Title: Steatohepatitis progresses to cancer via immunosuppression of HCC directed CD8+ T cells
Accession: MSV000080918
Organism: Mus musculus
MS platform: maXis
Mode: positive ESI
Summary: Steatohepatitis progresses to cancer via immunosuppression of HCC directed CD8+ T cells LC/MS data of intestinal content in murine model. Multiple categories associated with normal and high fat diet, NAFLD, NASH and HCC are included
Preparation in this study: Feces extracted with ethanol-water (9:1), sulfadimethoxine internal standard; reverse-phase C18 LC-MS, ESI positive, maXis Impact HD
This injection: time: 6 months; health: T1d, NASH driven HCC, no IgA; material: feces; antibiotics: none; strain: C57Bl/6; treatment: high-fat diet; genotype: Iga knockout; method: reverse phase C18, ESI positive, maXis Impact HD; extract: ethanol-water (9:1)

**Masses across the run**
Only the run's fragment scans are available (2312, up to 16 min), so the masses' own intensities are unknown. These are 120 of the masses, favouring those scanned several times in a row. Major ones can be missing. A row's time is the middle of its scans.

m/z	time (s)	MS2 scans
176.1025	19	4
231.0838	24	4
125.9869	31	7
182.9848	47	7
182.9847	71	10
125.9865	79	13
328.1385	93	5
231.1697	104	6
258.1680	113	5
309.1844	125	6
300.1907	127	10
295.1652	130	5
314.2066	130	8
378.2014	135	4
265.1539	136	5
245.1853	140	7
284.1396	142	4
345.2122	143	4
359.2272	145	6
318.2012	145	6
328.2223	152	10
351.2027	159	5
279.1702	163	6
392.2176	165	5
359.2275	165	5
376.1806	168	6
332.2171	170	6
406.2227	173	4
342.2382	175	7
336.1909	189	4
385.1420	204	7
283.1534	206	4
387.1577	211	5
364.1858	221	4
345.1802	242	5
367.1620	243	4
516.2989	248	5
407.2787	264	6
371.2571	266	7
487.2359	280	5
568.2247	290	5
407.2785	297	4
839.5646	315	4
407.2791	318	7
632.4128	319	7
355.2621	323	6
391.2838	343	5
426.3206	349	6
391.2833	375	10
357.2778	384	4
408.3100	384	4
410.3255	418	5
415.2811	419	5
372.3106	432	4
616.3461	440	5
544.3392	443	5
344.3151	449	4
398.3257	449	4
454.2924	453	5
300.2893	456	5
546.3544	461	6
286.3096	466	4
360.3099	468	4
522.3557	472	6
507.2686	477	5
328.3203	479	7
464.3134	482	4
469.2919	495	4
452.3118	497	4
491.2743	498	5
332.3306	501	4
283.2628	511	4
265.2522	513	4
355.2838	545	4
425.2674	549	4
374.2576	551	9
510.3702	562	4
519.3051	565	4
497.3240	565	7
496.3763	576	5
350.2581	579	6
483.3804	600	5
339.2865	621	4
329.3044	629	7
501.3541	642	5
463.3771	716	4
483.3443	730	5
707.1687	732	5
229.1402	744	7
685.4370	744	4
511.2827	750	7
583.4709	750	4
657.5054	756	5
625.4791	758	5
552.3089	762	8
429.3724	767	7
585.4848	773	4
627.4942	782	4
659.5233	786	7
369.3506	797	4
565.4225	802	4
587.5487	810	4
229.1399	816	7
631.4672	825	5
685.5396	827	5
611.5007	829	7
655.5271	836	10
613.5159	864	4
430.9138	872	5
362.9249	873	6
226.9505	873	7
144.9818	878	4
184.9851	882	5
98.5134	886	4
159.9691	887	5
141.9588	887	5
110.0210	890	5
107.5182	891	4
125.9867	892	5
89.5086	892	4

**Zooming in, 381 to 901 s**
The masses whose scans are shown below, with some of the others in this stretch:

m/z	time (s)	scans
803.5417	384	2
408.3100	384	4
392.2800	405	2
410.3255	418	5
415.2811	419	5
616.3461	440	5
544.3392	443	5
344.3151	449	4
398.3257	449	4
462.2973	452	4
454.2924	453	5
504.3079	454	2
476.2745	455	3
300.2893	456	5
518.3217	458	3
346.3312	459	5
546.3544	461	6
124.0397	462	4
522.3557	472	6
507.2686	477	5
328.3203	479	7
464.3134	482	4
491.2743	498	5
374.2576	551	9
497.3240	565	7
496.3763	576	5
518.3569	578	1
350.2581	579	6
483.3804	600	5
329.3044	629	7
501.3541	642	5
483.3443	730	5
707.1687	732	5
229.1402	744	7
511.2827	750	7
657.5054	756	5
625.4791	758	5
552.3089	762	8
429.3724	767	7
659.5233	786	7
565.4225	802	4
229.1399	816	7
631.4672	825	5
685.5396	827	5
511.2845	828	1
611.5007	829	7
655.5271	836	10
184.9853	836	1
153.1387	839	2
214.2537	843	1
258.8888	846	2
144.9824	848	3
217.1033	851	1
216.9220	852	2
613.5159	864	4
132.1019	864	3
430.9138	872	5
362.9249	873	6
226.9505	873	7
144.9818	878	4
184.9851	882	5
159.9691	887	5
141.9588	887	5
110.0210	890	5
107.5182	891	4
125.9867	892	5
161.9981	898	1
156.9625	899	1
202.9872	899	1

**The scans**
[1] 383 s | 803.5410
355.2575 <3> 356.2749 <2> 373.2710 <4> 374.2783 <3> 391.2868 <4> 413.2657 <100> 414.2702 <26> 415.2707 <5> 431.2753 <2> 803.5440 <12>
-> The ion is C48H76NaO8+. This scan alone may not settle the call. Confidence 0.98.
Peak assignments:
  m/z 413.2657 C24H38NaO4+
  m/z 803.5440 C48H76NaO8+ (precursor)

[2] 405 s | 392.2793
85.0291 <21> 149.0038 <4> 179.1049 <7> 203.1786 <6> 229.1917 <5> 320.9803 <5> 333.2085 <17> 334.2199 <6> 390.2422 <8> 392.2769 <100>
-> Ion formula probably C23H38NO4+.

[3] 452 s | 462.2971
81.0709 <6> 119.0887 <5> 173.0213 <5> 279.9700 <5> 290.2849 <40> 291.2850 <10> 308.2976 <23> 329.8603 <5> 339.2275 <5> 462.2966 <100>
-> Ion formula probably C23H45NO6P+.

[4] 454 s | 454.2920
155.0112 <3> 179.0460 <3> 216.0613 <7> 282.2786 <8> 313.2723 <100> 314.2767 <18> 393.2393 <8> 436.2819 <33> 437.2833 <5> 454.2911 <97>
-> Fragments are those of a lysophosphatidylethanolamine. Mass fits LPE 16:0, C21H44NO7P, as [M+H]+.
Peak assignments:
  m/z 282.2786 C18H36NO+
  m/z 313.2723 C19H37O3+
  m/z 393.2393 C19H38O6P+ loss of C2H7NO
  m/z 436.2819 C21H43NO6P+ loss of H2O
  m/z 454.2911 C21H45NO7P+ (precursor)

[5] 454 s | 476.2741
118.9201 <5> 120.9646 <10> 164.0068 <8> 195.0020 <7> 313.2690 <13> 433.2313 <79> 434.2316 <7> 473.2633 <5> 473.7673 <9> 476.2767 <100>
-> Appears at about the same time as scan 4, and together they fit one molecule, C21H44NO7P, as [M+H]+ there and [M+Na]+ here. Likely the lipid LPE 16:0 (C21H44NO7P, [M+Na]+). Confidence 0.75.
Peak assignments:
  m/z 195.0020 C3H9NaO6P+
  m/z 433.2313 C19H39NaO7P+ loss of C2H5N
  m/z 476.2767 C21H44NNaO7P+ (precursor)

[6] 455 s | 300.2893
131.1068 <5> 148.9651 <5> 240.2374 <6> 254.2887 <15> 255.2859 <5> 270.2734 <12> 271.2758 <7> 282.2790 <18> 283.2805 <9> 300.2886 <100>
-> The ion is C18H38NO2+.

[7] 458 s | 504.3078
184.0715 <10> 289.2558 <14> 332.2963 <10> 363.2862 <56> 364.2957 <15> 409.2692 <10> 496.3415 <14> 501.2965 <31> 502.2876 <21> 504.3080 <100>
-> The ion is C25H47NO7P+. This scan alone may not settle the call.

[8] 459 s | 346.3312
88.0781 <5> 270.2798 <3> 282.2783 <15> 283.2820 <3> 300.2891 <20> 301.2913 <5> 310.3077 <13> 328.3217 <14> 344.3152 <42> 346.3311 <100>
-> C20H44NO3+; most likely C20H43NO3 as [M+H]+. No structure assigned.

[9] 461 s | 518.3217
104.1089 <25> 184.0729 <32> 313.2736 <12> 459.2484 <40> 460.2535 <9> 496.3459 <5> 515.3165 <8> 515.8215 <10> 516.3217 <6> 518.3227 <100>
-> Likely the lipid LPC 16:0 (C24H50NO7P, [M+Na]+). Confidence 0.79.
Peak assignments:
  m/z 313.2736 C19H37O3+
  m/z 459.2484 C21H41NaO7P+ loss of C3H9N
  m/z 518.3227 C24H50NNaO7P+ (precursor)

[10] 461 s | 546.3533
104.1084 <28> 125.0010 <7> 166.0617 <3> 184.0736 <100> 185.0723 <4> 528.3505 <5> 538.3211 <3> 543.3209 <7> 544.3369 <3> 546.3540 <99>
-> A weak lead: LPC 20:3, C28H52NO7P, [M+H]+. This scan alone may not settle the call. Confidence 0.69.
Peak assignments:
  m/z 184.0736 C5H15NO4P+
  m/z 546.3540 C28H53NO7P+ (precursor)

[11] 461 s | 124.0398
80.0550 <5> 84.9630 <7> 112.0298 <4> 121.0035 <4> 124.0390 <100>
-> The ion is C6H6NO2+. This scan alone may not settle the call.

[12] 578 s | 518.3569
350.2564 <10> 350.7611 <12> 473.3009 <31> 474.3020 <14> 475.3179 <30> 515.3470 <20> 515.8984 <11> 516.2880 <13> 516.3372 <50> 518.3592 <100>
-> The ion is C25H54NNaO6P+. This ion alone may not settle the call.

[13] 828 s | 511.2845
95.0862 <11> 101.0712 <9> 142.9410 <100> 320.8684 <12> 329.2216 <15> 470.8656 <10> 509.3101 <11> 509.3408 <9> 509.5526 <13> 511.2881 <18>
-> By mass alone: 101.0712 C4H9N2O+, 95.0862 C7H11+. Formula: undetermined. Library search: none.

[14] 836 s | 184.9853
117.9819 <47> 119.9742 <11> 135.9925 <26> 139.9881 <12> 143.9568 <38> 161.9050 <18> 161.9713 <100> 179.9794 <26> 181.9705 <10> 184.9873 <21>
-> Reads as inorganic or metal-containing ion. Confidence 0.80.

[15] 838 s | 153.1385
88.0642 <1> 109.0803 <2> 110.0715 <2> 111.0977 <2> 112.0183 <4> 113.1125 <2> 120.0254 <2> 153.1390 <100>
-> Ion formula probably C9H17N2+. This scan alone may not settle the call.

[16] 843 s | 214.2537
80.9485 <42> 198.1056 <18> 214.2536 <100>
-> Ion formula probably C14H32N+. This scan alone may not settle the call.

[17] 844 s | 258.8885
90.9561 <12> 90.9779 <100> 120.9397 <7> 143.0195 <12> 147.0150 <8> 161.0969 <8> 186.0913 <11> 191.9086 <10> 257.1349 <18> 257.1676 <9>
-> Likely salt cluster ion: CH5O4Cl2Na3K+. This scan alone may not settle the call. Confidence 0.94.

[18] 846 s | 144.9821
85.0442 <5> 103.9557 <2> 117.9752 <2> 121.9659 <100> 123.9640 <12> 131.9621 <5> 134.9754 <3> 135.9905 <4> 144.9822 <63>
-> Reads as inorganic or metal-containing ion. Confidence 0.80.

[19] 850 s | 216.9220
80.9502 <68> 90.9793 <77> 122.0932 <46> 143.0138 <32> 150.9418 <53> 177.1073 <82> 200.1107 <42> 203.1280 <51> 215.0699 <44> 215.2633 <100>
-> Likely salt cluster ion: C2H2O4ClNa4+. This scan alone may not settle the call. Confidence 0.95.

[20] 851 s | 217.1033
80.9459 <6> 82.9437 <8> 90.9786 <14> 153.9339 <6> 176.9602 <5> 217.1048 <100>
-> Reads as inorganic or metal-containing ion. This scan alone may not settle the call. Confidence 0.68.

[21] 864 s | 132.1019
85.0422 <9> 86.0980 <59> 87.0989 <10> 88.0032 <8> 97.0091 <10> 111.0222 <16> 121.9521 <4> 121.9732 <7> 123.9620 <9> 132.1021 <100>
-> The ion is C6H14NO2+. This scan alone may not settle the call.

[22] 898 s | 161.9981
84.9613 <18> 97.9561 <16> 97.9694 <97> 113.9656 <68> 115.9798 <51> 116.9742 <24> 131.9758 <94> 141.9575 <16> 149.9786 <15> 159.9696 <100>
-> Reads as inorganic or metal-containing ion. Confidence 0.65.

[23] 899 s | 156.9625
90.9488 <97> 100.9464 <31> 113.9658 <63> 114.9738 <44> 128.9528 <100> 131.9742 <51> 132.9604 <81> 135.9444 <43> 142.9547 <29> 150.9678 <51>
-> Reads as inorganic or metal-containing ion. Confidence 0.65.

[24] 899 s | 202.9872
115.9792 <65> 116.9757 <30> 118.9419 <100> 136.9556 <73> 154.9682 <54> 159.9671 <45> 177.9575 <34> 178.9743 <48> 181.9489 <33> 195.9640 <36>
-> Reads as inorganic or metal-containing ion. Confidence 0.65.

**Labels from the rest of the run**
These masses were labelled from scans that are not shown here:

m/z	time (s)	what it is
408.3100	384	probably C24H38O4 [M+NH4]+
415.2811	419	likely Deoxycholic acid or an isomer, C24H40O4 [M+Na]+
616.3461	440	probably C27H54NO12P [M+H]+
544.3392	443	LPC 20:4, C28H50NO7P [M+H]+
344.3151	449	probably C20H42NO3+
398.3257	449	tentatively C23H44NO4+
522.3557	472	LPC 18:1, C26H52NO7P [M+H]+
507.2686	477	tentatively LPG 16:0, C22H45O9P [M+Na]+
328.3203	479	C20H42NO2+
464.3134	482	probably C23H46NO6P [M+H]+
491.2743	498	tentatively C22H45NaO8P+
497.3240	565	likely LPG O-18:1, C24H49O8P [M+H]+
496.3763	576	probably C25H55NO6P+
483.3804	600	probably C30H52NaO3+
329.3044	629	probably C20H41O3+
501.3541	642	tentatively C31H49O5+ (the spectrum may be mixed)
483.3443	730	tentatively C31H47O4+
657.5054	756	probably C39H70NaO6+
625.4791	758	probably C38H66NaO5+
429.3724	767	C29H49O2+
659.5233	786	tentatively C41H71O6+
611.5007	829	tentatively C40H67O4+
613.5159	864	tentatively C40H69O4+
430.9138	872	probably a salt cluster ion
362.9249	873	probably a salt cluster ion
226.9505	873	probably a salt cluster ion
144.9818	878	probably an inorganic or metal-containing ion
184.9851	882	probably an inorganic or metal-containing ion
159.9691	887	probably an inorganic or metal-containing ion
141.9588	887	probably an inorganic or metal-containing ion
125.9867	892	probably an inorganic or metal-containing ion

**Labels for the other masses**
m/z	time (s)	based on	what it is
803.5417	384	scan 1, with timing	probably [2M+Na]+ of the molecule that gives 408.3100 (C24H38O4)
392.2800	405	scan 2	tentatively C23H38NO4+
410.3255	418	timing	probably [M+NH4]+ of the molecule that gives 415.2811 (likely Deoxycholic acid or an isomer)
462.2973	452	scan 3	tentatively C23H45NO6P+
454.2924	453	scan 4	LPE 16:0, C21H44NO7P [M+H]+
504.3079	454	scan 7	probably C25H47NO7P+
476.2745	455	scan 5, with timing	probably [M+Na]+ of the molecule that gives 454.2924 (LPE 16:0)
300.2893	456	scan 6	probably C18H38NO2+
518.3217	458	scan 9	likely LPC 16:0, C24H50NO7P [M+Na]+
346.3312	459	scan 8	probably C20H43NO3 [M+H]+
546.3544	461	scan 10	tentatively LPC 20:3, C28H52NO7P [M+H]+
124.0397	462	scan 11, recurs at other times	probably C6H6NO2+ (perhaps background, or a peak's tail)
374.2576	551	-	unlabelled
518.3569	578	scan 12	probably C25H54NNaO6P+
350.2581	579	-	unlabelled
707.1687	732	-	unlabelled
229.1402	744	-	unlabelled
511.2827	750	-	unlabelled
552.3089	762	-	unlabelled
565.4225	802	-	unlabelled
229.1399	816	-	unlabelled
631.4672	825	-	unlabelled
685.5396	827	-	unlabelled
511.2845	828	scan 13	unlabelled
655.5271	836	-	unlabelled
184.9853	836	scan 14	probably an inorganic or metal-containing ion
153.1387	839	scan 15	tentatively C9H17N2+
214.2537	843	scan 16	tentatively C14H32N+
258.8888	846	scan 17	probably a salt cluster ion
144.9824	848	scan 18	probably an inorganic or metal-containing ion
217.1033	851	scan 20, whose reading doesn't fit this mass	unlabelled
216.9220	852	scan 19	probably a salt cluster ion
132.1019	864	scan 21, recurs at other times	probably C6H14NO2+ (perhaps background, or a peak's tail)
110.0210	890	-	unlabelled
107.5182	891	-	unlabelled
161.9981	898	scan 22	probably an inorganic or metal-containing ion
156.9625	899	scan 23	probably an inorganic or metal-containing ion
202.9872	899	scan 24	probably an inorganic or metal-containing ion

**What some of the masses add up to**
- At 384 s, 2 masses probably come from one molecule, C24H38O4: 408.3100 [M+NH4]+ and 803.5417 [2M+Na]+.
- At 419 s, 2 masses probably come from one molecule, likely Deoxycholic acid or an isomer (C24H40O4): 415.2811 [M+Na]+ and 410.3255 [M+NH4]+.
- At 453 s, 2 masses probably come from one molecule, LPE 16:0 (C21H44NO7P): 454.2924 [M+H]+ and 476.2745 [M+Na]+.